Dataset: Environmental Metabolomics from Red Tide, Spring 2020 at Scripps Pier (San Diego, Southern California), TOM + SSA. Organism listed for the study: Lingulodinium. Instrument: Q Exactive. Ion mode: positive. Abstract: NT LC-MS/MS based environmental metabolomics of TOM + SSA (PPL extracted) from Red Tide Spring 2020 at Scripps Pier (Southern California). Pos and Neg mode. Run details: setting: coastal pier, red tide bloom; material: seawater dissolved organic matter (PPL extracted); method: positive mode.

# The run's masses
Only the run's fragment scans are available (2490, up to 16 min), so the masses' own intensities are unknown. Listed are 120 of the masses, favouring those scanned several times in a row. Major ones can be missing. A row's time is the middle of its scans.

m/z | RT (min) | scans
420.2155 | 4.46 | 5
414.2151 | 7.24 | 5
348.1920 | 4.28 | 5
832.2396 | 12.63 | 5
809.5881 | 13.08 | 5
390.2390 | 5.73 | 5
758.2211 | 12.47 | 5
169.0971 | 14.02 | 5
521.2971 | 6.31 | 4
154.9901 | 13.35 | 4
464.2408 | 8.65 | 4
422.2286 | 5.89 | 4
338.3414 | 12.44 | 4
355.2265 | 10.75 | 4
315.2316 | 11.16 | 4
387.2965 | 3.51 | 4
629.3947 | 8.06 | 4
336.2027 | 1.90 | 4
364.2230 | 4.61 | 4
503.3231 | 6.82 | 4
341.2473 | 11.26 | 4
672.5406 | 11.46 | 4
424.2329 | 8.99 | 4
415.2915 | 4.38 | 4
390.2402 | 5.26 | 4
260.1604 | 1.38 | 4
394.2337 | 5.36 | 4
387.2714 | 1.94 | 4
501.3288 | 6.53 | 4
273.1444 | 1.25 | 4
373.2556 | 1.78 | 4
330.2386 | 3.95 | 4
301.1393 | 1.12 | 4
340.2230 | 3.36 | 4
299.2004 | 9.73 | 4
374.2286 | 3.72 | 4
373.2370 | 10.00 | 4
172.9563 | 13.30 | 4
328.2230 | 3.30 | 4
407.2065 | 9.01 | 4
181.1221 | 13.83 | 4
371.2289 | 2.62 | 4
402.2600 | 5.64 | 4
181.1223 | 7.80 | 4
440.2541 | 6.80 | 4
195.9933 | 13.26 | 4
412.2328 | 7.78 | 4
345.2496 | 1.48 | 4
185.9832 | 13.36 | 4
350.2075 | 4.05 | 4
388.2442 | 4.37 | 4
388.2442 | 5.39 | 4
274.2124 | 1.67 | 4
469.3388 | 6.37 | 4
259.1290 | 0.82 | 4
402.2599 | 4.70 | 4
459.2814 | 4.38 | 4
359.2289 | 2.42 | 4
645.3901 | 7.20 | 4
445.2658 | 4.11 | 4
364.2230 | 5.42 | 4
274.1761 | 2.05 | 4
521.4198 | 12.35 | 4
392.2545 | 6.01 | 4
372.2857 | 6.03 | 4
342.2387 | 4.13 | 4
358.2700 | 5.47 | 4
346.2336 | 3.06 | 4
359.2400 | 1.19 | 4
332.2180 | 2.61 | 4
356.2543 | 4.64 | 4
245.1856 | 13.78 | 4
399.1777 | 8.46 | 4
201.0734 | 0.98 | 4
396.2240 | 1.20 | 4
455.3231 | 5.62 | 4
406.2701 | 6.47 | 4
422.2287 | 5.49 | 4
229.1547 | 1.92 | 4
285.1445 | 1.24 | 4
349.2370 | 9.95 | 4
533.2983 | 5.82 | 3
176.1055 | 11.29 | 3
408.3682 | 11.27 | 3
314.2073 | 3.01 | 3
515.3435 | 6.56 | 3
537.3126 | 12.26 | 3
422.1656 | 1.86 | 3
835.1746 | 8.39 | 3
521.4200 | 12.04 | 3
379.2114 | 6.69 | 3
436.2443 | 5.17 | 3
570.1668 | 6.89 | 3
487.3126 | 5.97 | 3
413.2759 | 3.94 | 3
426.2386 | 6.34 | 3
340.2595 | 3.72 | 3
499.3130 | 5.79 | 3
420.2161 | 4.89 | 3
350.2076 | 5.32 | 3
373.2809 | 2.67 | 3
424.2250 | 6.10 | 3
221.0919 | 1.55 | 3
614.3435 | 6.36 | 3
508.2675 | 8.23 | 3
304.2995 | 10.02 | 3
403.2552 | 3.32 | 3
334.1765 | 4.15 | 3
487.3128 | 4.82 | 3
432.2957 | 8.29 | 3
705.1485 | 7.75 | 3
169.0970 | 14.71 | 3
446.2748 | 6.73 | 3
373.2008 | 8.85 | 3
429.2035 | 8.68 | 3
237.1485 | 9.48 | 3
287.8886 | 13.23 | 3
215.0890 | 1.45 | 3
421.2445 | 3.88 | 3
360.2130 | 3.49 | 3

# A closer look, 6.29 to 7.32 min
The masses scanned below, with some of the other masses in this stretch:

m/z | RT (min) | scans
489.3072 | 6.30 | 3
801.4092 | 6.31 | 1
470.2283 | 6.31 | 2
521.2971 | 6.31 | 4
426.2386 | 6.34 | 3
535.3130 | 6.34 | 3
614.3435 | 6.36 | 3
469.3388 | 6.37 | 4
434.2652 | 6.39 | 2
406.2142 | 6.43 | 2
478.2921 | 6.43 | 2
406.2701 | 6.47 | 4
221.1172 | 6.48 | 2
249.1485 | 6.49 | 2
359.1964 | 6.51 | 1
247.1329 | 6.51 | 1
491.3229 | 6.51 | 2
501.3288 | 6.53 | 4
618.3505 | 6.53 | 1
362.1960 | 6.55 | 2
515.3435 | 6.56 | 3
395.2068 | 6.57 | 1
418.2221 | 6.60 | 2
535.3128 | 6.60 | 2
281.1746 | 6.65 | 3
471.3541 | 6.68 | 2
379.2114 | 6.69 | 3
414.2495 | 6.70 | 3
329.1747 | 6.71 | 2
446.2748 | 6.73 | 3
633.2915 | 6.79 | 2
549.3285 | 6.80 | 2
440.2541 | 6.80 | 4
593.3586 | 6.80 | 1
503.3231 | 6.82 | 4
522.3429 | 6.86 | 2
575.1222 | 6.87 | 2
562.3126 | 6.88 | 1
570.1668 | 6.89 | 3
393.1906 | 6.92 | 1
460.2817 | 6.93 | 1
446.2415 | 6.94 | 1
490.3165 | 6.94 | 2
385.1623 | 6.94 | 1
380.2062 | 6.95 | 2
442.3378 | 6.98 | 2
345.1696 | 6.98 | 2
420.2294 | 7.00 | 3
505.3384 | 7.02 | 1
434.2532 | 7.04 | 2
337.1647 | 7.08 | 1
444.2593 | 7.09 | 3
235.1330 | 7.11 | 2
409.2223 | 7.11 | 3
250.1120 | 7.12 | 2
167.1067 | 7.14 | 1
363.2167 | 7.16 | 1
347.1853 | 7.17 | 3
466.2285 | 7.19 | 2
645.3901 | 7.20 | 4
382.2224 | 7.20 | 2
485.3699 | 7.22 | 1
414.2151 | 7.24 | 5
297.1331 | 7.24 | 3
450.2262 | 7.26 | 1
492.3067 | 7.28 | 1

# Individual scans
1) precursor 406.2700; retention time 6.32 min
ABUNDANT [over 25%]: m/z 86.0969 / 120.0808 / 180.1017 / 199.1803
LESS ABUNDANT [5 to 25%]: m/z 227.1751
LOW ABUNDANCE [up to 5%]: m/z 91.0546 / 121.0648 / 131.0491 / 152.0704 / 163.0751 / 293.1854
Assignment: Ion C22H36N3O4+, likely [M+H]+ of C22H35N3O4; structure open. Likely class: Polypeptides.
Fragment ions: 86.0969: C5H12N+; 180.1017: C10H14NO2+; 199.1803: C11H23N2O+; 227.1751: C12H23N2O2+
Structure candidates for C22H35N3O4 [M+H]+, most likely first: 19% COC(=O)C(Cc1ccccc1)NC(=O)C(CC(C)C)NC(=O)C(N)CC(C)C (in silico); 81% none of these

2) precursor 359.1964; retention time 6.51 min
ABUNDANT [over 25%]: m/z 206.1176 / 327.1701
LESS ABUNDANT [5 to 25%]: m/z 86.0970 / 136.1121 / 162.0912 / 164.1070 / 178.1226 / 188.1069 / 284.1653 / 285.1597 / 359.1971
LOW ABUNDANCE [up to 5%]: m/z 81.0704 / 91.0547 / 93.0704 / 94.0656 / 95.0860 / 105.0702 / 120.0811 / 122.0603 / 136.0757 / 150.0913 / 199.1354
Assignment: Ion C20H27N2O4+, likely [M+H]+ of C20H26N2O4; structure open.
Fragment ions: 86.0970: C5H12N+; 122.0603: C7H8NO+; 136.1121: C9H14N+; 162.0912: C10H12NO+; 164.1070: C10H14NO+; 178.1226: C11H16NO+; 188.1069: C12H14NO+; 206.1176: C12H16NO2+; 284.1653: C18H22NO2+ loss of C2H5NO2; 285.1597: C17H21N2O2+ loss of C3H6O2; 327.1701: C19H23N2O3+ loss of CH4O; 359.1971: precursor

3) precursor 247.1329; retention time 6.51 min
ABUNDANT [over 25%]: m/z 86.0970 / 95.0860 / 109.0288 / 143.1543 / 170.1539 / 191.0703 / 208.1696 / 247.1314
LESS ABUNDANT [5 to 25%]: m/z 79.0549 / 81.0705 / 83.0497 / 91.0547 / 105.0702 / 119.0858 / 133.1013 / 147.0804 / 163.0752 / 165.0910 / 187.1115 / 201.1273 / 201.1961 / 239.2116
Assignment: Mass differences fit C4H8 to 191.0703, C2H4O2 to 187.1115. Small ions: 170.1539 C10H20NO+, 147.0804 C10H11O+, 143.1543 C8H19N2+, 133.1013 C10H13+, 119.0858 C9H11+, 109.0288 C6H5O2+, 105.0702 C8H9+, 95.0860 C7H11+, 91.0547 C7H7+, 86.0970 C5H12N+, 83.0497 C5H7O+, 81.0705 C6H9+. Commonly read as 86.0970 (leucine or isoleucine immonium), though other structures fit.

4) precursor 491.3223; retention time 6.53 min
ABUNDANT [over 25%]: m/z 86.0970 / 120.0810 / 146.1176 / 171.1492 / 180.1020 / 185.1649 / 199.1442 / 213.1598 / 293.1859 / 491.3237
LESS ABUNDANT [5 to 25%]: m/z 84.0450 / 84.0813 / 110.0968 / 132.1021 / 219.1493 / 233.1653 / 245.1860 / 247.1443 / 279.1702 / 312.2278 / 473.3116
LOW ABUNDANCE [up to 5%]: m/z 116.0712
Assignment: Ion C26H43N4O5+, likely [M+H]+ of C26H42N4O5; structure open. Likely class: Polypeptides.
Fragment ions: 84.0450: C4H6NO+; 84.0813: C5H10N+; 86.0970: C5H12N+; 110.0968: C7H12N+; 116.0712: C5H10NO2+; 132.1021: C6H14NO2+; 146.1176: C7H16NO2+; 171.1492: C9H19N2O+; 180.1020: C10H14NO2+; 185.1649: C10H21N2O+; 199.1442: C10H19N2O2+; 213.1598: C11H21N2O2+; 219.1493: C13H19N2O+; 233.1653: C14H21N2O+; 245.1860: C12H25N2O3+; 247.1443: C14H19N2O2+; 279.1702: C15H23N2O3+; 293.1859: C16H25N2O3+; 312.2278: C16H30N3O3+; 491.3237: precursor

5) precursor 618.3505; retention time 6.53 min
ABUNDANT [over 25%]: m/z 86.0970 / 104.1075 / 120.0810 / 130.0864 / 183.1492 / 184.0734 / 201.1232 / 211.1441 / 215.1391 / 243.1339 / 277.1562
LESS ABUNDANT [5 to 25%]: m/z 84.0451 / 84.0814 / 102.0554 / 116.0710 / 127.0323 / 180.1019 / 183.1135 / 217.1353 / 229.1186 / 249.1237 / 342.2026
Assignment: Small ions: 130.0864 C6H12NO2+, 116.0710 C5H10NO2+, 104.1075 C5H14NO+, 102.0554 C4H8NO2+, 86.0970 C5H12N+. Commonly read as 104.1075 (choline), though other structures fit.

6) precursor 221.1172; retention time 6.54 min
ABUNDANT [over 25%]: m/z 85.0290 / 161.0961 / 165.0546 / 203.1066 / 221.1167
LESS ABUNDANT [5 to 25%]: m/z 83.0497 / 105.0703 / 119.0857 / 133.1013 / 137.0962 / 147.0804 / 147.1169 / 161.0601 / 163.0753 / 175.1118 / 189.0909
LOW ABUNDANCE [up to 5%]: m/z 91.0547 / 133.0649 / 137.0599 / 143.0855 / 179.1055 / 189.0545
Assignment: The ion is C13H17O3+.
Fragment ions: 83.0497: C5H7O+; 85.0290: C4H5O2+; 91.0547: C7H7+; 105.0703: C8H9+; 119.0857: C9H11+; 133.0649: C9H9O+ loss of C4H8O2; 133.1013: C10H13+ loss of C3H4O3; 137.0599: C8H9O2+ loss of C5H8O; 137.0962: C9H13O+ loss of C4H4O2; 147.0804: C10H11O+ loss of C3H6O2; 147.1169: C11H15+ loss of C2H2O3; 161.0601: C10H9O2+ loss of C3H8O; 161.0961: C11H13O+ loss of C2H4O2; 163.0753: C10H11O2+ loss of C3H6O; 165.0546: C9H9O3+ loss of C4H8; 175.1118: C12H15O+ loss of CH2O2; 189.0909: C12H13O2+ loss of CH4O; 203.1066: C13H15O2+ loss of H2O; 221.1167: precursor

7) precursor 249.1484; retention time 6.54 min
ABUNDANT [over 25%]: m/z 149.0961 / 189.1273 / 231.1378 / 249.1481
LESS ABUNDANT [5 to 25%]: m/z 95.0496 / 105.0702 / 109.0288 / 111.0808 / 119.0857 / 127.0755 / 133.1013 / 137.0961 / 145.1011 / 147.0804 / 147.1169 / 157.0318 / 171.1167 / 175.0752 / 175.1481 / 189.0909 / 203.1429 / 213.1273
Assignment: The ion is C15H21O3+.
Fragment ions: 95.0496: C6H7O+; 105.0702: C8H9+; 109.0288: C6H5O2+; 111.0808: C7H11O+; 119.0857: C9H11+; 127.0755: C7H11O2+; 133.1013: C10H13+; 137.0961: C9H13O+; 145.1011: C11H13+; 147.0804: C10H11O+; 147.1169: C11H15+; 149.0961: C10H13O+; 171.1167: C13H15+ loss of C2H6O3; 175.0752: C11H11O2+ loss of C4H10O; 175.1481: C13H19+ loss of C2H2O3; 189.0909: C12H13O2+ loss of C3H8O; 189.1273: C13H17O+ loss of C2H4O2; 203.1429: C14H19O+ loss of CH2O2; 213.1273: C15H17O+ loss of 2 H2O; 231.1378: C15H19O2+ loss of H2O; 249.1481: precursor

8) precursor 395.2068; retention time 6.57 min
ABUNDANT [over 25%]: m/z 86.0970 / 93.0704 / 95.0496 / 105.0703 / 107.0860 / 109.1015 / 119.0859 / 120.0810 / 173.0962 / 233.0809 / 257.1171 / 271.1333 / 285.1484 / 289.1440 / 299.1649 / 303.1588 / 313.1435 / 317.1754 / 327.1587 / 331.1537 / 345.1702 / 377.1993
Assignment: Small ions: 119.0859 C9H11+, 109.1015 C8H13+, 107.0860 C8H11+, 105.0703 C8H9+, 95.0496 C6H7O+, 93.0704 C7H9+, 86.0970 C5H12N+. Commonly read as 86.0970 (leucine or isoleucine immonium), though other structures fit.

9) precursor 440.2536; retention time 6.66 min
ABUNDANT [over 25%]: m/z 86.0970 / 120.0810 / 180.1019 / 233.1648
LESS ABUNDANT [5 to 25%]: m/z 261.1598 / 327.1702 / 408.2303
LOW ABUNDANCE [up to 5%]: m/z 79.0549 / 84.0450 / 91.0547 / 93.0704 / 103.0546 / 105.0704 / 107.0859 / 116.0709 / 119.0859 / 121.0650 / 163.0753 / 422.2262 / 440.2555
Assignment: Tentatively COC(=O)C(Cc1ccccc1)NC(=O)C(CC(C)C)NC(=O)C(N)Cc1ccccc1 or a related isomer (C25H33N3O4, [M+H]+).
Fragment ions: 86.0970: C5H12N+; 180.1019: C10H14NO2+; 233.1648: C14H21N2O+; 261.1598: C15H21N2O2+; 327.1702: C19H23N2O3+; 440.2555: precursor
Structure candidates for C25H33N3O4 [M+H]+, most likely first: 24% COC(=O)C(Cc1ccccc1)NC(=O)C(CC(C)C)NC(=O)C(N)Cc1ccccc1; 6% COC(=O)C(Cc1ccccc1)NC(=O)C(Cc1ccccc1)NC(=O)C(N)CC(C)C (in silico); 70% none of these

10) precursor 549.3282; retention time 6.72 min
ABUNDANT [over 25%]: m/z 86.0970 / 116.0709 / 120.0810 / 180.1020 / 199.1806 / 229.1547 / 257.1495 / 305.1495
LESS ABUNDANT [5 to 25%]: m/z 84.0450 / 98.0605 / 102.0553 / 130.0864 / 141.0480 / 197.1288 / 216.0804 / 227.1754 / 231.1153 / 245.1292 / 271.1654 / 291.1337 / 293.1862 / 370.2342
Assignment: Ion C28H45N4O7+, likely [M+H]+ of C28H44N4O7; structure open. Likely class: Polypeptides.
Fragment ions: 84.0450: C4H6NO+; 86.0970: C5H12N+; 98.0605: C5H8NO+; 102.0553: C4H8NO2+; 116.0709: C5H10NO2+; 130.0864: C6H12NO2+; 180.1020: C10H14NO2+; 197.1288: C10H17N2O2+; 199.1806: C11H23N2O+; 216.0804: C16H10N+; 227.1754: C12H23N2O2+; 229.1547: C11H21N2O3+; 245.1292: C14H17N2O2+; 257.1495: C12H21N2O4+; 271.1654: C13H23N2O4+; 291.1337: C15H19N2O4+; 293.1862: C16H25N2O3+; 305.1495: C16H21N2O4+; 370.2342: C18H32N3O5+

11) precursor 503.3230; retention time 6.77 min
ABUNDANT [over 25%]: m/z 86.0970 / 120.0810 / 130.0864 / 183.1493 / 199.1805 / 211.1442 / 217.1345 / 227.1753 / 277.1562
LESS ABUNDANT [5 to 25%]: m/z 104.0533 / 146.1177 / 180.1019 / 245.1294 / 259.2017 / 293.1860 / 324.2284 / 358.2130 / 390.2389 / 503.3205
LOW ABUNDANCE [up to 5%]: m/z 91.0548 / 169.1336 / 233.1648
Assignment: Small ions: 146.1177 C7H16NO2+, 130.0864 C6H12NO2+, 86.0970 C5H12N+. Candidate ion formulas, none certain: C27H43N4O5+ 0.10.

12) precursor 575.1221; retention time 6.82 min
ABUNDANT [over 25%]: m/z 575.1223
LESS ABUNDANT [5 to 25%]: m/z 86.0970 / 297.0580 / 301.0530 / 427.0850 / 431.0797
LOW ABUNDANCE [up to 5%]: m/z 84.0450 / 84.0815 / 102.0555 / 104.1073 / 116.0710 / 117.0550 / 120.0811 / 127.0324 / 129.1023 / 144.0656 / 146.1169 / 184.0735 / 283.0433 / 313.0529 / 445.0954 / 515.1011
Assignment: Mass differences fit C2H4O2 to 515.1011. Small ions: 144.0656 C6H10NO3+, 129.1023 C6H13N2O+, 117.0550 C5H9O3+, 116.0710 C5H10NO2+, 104.1073 C5H14NO+, 102.0555 C4H8NO2+, 86.0970 C5H12N+, 84.0450 C4H6NO+.

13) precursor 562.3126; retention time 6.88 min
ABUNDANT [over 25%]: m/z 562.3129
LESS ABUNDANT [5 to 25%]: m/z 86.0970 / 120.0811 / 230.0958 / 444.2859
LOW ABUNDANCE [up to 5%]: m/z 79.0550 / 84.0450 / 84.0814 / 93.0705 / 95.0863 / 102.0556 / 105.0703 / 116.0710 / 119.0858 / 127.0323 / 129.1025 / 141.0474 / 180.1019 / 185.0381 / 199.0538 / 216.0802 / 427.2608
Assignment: Small ions: 129.1025 C6H13N2O+, 119.0858 C9H11+, 116.0710 C5H10NO2+, 105.0703 C8H9+, 102.0556 C4H8NO2+, 93.0705 C7H9+, 86.0970 C5H12N+, 84.0450 C4H6NO+.

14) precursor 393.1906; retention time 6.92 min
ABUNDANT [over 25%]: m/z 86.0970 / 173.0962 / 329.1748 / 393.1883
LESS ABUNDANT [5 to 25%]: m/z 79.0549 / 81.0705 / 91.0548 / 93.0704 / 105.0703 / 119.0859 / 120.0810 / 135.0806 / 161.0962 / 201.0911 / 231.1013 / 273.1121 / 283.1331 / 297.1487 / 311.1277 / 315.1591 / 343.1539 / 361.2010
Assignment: Mass differences fit CH2O2 + H2O to 329.1748. Small ions: 135.0806 C9H11O+, 119.0859 C9H11+, 105.0703 C8H9+, 93.0704 C7H9+, 91.0548 C7H7+, 86.0970 C5H12N+, 81.0705 C6H9+. Commonly read as 86.0970 (leucine or isoleucine immonium), though other structures fit.

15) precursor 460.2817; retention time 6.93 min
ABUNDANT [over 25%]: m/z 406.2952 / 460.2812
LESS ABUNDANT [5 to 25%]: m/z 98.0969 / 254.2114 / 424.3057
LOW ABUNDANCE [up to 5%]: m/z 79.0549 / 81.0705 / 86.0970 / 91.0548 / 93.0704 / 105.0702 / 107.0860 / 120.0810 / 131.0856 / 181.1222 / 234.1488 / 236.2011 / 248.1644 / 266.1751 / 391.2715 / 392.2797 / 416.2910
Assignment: Mass differences fit HCl to 424.3057. Small ions: 98.0969 C6H12N+, 86.0970 C5H12N+.

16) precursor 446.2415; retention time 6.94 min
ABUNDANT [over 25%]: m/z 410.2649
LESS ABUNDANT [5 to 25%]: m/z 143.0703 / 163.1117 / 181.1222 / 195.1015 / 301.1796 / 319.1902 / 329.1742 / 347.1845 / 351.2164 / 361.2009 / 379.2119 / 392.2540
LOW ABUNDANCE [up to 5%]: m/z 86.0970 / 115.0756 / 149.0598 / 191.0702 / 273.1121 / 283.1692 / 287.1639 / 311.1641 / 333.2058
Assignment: Mass differences fit HCl to 410.2649. Small ions: 163.1117 C11H15O+, 143.0703 C7H11O3+.

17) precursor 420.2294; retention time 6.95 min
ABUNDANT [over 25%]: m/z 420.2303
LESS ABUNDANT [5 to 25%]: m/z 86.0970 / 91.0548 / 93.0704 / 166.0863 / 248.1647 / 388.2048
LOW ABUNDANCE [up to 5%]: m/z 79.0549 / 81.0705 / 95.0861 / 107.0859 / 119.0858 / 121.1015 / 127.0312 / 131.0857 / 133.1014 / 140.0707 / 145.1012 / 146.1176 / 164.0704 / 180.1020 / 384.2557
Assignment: Mass differences fit CH4O to 388.2048. Small ions: 146.1176 C7H16NO2+, 145.1012 C11H13+, 140.0707 C7H10NO2+, 133.1014 C10H13+, 131.0857 C10H11+, 121.1015 C9H13+, 119.0858 C9H11+, 107.0859 C8H11+, 95.0861 C7H11+, 93.0704 C7H9+, 91.0548 C7H7+, 86.0970 C5H12N+, 81.0705 C6H9+, 79.0549 C6H7+. Commonly read as 91.0548 (benzyl or tropylium), 86.0970 (leucine or isoleucine immonium), though other structures fit. Candidate ion formulas, none certain: C23H35NO4P+ 0.27.

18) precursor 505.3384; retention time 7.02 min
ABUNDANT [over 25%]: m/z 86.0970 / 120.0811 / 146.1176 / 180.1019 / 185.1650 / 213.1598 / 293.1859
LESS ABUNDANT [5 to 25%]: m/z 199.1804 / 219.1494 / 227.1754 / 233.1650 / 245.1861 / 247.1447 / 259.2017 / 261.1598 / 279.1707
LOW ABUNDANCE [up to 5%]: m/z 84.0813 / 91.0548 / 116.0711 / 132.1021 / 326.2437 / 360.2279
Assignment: Ion C27H45N4O5+, likely [M+H]+ of C27H44N4O5; structure open. Likely class: Polypeptides.
Fragment ions: 86.0970: C5H12N+; 132.1021: C6H14NO2+; 146.1176: C7H16NO2+; 180.1019: C10H14NO2+; 185.1650: C10H21N2O+; 199.1804: C11H23N2O+; 213.1598: C11H21N2O2+; 219.1494: C13H19N2O+; 227.1754: C12H23N2O2+; 233.1650: C14H21N2O+; 245.1861: C12H25N2O3+; 247.1447: C14H19N2O2+; 259.2017: C13H27N2O3+; 261.1598: C15H21N2O2+; 279.1707: C15H23N2O3+; 293.1859: C16H25N2O3+; 360.2279: C20H30N3O3+
Structure candidates for C27H44N4O5 [M+H]+, most likely first: 6% COC(=O)C(Cc1ccccc1)NC(=O)C(CC(C)C)NC(=O)C(CC(C)C)NC(=O)C(N)C(C)C (in silico); 4% COC(=O)C(Cc1ccccc1)NC(=O)C(CC(C)C)NC(=O)C(NC(=O)C(N)CC(C)C)C(C)C (in silico); 90% none of these

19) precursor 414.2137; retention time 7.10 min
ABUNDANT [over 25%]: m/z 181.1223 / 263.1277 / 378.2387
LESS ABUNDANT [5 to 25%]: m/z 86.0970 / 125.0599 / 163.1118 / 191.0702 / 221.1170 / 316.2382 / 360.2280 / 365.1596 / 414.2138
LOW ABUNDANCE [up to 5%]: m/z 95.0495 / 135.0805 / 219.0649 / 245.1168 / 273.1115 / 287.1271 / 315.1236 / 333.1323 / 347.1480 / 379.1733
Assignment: Mass differences fit HCl to 378.2387. Small ions: 163.1118 C11H15O+, 125.0599 C7H9O2+, 86.0970 C5H12N+.

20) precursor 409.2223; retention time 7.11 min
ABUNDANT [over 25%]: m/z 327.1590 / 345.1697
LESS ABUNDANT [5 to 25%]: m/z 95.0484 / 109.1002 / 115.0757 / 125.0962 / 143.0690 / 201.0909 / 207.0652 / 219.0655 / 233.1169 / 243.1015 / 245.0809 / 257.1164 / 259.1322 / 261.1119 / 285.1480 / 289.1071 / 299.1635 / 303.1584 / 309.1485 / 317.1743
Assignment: Ion formula probably C22H33O7+.
Fragment ions: 95.0484: C6H7O+; 115.0757: C6H11O2+; 125.0962: C8H13O+; 201.0909: C13H13O2+; 207.0652: C11H11O4+; 219.0655: C12H11O4+; 233.1169: C14H17O3+; 261.1119: C15H17O4+; 309.1485: C20H21O3+; 327.1590: C20H23O4+; 345.1697: C20H25O5+

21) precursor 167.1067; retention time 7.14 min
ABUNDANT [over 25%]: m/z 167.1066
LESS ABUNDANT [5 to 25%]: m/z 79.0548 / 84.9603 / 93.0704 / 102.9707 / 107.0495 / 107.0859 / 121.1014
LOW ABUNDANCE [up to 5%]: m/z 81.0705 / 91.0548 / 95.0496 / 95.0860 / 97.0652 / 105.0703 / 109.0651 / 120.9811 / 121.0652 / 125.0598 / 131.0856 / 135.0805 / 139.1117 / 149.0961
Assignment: The ion is C10H15O2+.
Fragment ions: 79.0548: C6H7+ loss of C4H8O2; 81.0705: C6H9+ loss of C4H6O2; 91.0548: C7H7+ loss of C3H8O2; 93.0704: C7H9+ loss of C3H6O2; 95.0496: C6H7O+ loss of C4H8O; 95.0860: C7H11+ loss of C3H4O2; 97.0652: C6H9O+ loss of C4H6O; 105.0703: C8H9+ loss of C2H6O2; 107.0495: C7H7O+ loss of C3H8O; 107.0859: C8H11+ loss of C2H4O2; 109.0651: C7H9O+ loss of C3H6O; 121.0652: C8H9O+ loss of C2H6O; 121.1014: C9H13+ loss of CH2O2; 125.0598: C7H9O2+ loss of C3H6; 131.0856: C10H11+ loss of 2 H2O; 135.0805: C9H11O+ loss of CH4O; 139.1117: C9H15O+ loss of CO; 149.0961: C10H13O+ loss of H2O; 167.1066: precursor

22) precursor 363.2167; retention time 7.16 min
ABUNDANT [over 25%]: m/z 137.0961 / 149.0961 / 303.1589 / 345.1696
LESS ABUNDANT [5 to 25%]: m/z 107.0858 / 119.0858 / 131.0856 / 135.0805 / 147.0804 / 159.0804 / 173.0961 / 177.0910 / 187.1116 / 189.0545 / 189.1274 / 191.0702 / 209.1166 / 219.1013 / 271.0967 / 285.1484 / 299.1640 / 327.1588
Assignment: Ion C21H31O5+, likely [M+H]+ of C21H30O5; structure open.
Fragment ions: 107.0858: C8H11+; 119.0858: C9H11+; 131.0856: C10H11+; 135.0805: C9H11O+; 137.0961: C9H13O+; 147.0804: C10H11O+; 149.0961: C10H13O+; 159.0804: C11H11O+; 173.0961: C12H13O+; 177.0910: C11H13O2+; 187.1116: C13H15O+; 189.0545: C11H9O3+; 189.1274: C13H17O+; 191.0702: C11H11O3+; 219.1013: C13H15O3+; 285.1484: C18H21O3+; 299.1640: C19H23O3+; 303.1589: C18H23O4+ loss of C3H8O
Structure candidates for C21H30O5 [M+H]+, most likely first: 18% CC12CCC(=O)C=C1CCC1C2C(=O)CC2(C)C1CCC2(O)C(O)CO; 16% CC(C)=CC1C(C(=O)OC2CC(=O)C(CC(O)C=CCO)=C2C)C1(C)C; 15% CC(C)=CC1C(C(=O)OC2CC(=O)C(CC=CC(O)CO)=C2C)C1(C)C; 51% none of these

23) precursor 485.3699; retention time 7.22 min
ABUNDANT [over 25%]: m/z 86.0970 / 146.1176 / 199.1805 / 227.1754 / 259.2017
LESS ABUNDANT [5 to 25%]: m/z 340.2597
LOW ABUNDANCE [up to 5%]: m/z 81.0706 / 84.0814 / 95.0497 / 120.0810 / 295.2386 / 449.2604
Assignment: Tentatively COC(=O)C(CC(C)C)NC(=O)C(CC(C)C)NC(=O)C(CC(C)C)NC(=O)C(N)CC(C)C or a related isomer (C25H48N4O5, [M+H]+). Likely class: Polypeptides.
Fragment ions: 86.0970: C5H12N+; 146.1176: C7H16NO2+; 199.1805: C11H23N2O+; 227.1754: C12H23N2O2+; 259.2017: C13H27N2O3+; 340.2597: C18H34N3O3+
Structure candidates for C25H48N4O5 [M+H]+, most likely first: 34% COC(=O)C(CC(C)C)NC(=O)C(CC(C)C)NC(=O)C(CC(C)C)NC(=O)C(N)CC(C)C; 66% none of these

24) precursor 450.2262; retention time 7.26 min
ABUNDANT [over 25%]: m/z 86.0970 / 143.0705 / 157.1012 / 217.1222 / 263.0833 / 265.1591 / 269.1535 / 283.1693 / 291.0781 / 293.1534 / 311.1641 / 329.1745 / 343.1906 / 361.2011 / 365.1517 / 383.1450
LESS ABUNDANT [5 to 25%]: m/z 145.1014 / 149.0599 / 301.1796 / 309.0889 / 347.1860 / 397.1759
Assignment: Probably not a sample metabolite as such: calcium adduct ion, CaC18H38N2O8+.

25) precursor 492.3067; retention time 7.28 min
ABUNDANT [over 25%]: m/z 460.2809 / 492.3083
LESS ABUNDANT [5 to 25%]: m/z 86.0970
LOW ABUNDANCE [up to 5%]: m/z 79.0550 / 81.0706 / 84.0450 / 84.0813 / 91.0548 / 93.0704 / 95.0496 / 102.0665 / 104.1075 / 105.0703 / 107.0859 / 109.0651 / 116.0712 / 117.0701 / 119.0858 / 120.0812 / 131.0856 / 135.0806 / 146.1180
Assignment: Ion formula probably C26H42N3O6+.
Fragment ions: 79.0550: C6H7+; 81.0706: C6H9+; 84.0450: C4H6NO+; 84.0813: C5H10N+; 86.0970: C5H12N+; 91.0548: C7H7+; 93.0704: C7H9+; 95.0496: C6H7O+; 102.0665: C3H8N3O+; 104.1075: C5H14NO+; 105.0703: C8H9+; 107.0859: C8H11+; 109.0651: C7H9O+; 116.0712: C5H10NO2+; 117.0701: C9H9+; 119.0858: C9H11+; 131.0856: C10H11+; 135.0806: C9H11O+; 146.1180: C7H16NO2+; 460.2809: C25H38N3O5+ loss of CH4O; 492.3083: precursor

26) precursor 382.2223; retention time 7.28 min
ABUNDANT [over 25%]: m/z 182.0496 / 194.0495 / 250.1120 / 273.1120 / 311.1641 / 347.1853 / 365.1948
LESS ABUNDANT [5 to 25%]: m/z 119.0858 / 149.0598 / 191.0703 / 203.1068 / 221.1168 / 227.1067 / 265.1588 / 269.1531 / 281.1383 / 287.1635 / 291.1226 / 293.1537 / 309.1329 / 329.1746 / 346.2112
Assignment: Ion C20H32NO6+, likely [M+NH4]+ of C20H28O6; structure open.

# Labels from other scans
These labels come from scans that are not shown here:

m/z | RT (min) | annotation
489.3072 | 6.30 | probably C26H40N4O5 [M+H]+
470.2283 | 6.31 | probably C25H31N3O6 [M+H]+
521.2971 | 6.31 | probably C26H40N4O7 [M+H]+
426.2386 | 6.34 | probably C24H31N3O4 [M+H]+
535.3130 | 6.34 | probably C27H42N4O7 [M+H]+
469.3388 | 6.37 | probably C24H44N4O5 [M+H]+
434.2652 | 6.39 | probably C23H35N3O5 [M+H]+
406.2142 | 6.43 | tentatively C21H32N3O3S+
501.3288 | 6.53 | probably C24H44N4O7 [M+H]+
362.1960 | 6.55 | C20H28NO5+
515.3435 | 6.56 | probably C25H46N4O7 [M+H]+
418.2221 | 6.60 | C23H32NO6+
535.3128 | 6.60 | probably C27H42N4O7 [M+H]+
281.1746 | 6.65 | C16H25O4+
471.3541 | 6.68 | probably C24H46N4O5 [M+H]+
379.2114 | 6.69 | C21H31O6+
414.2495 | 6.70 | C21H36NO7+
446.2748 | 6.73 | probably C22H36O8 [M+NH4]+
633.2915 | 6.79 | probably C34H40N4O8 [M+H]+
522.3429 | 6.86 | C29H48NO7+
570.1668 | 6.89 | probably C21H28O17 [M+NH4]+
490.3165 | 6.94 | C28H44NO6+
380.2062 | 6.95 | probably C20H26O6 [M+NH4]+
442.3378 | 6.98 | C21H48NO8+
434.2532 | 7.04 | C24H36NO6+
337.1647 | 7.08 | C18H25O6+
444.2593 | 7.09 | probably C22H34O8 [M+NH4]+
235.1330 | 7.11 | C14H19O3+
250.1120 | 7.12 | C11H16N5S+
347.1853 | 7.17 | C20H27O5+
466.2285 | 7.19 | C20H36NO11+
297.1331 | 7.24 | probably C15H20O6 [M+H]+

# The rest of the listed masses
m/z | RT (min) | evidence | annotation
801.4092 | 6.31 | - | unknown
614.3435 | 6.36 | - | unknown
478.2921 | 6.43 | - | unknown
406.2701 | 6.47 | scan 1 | probably C22H35N3O4 [M+H]+
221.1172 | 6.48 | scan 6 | C13H17O3+
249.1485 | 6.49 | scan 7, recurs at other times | C15H21O3+ (perhaps background, or a peak's tail)
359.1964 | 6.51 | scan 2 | probably C20H26N2O4 [M+H]+
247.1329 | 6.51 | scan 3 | unknown
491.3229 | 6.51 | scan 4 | probably C26H42N4O5 [M+H]+
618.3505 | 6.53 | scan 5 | unknown
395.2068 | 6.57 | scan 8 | unknown
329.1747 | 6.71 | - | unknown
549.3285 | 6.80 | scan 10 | probably C28H44N4O7 [M+H]+
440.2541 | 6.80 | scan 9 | tentatively COC(=O)C(Cc1ccccc1)NC(=O)C(CC(C)C)NC(=O)C(N)Cc1ccccc1 or an isomer, C25H33N3O4 [M+H]+
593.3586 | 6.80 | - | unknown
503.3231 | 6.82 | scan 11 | unknown
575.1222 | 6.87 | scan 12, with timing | probably [M+Na]+ of the molecule that gives 570.1668 (C21H28O17)
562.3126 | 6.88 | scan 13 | unknown
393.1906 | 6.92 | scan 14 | unknown
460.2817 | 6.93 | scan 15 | unknown
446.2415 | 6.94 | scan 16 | unknown
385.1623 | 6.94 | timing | probably [M+Na]+ of the molecule that gives 380.2062 (C20H26O6)
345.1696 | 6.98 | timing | probably [M+H-H2O]+ of the molecule that gives 380.2062 (C20H26O6)
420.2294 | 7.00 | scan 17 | unknown
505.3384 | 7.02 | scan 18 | probably C27H44N4O5 [M+H]+
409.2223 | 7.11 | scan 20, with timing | probably [M+H-H2O]+ of the molecule that gives 444.2593 (C22H34O8)
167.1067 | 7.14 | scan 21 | C10H15O2+
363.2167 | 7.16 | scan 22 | probably C21H30O5 [M+H]+
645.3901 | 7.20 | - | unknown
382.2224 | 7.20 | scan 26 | probably C20H28O6 [M+NH4]+
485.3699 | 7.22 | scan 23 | tentatively COC(=O)C(CC(C)C)NC(=O)C(CC(C)C)NC(=O)C(CC(C)C)NC(=O)C(N)CC(C)C or an isomer, C25H48N4O5 [M+H]+
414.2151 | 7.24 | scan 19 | unknown
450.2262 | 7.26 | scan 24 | probably a calcium adduct ion
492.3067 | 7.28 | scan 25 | tentatively C26H42N3O6+

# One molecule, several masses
- At 6.89 min, 2 masses probably come from one molecule, C21H28O17: 570.1668 [M+NH4]+ and 575.1222 [M+Na]+.
- At 6.95 min, 3 masses probably come from one molecule, C20H26O6: 380.2062 [M+NH4]+, 385.1623 [M+Na]+ and 345.1696 [M+H-H2O]+.
- At 7.09 min, 2 masses probably come from one molecule, C22H34O8: 444.2593 [M+NH4]+ and 409.2223 [M+H-H2O]+.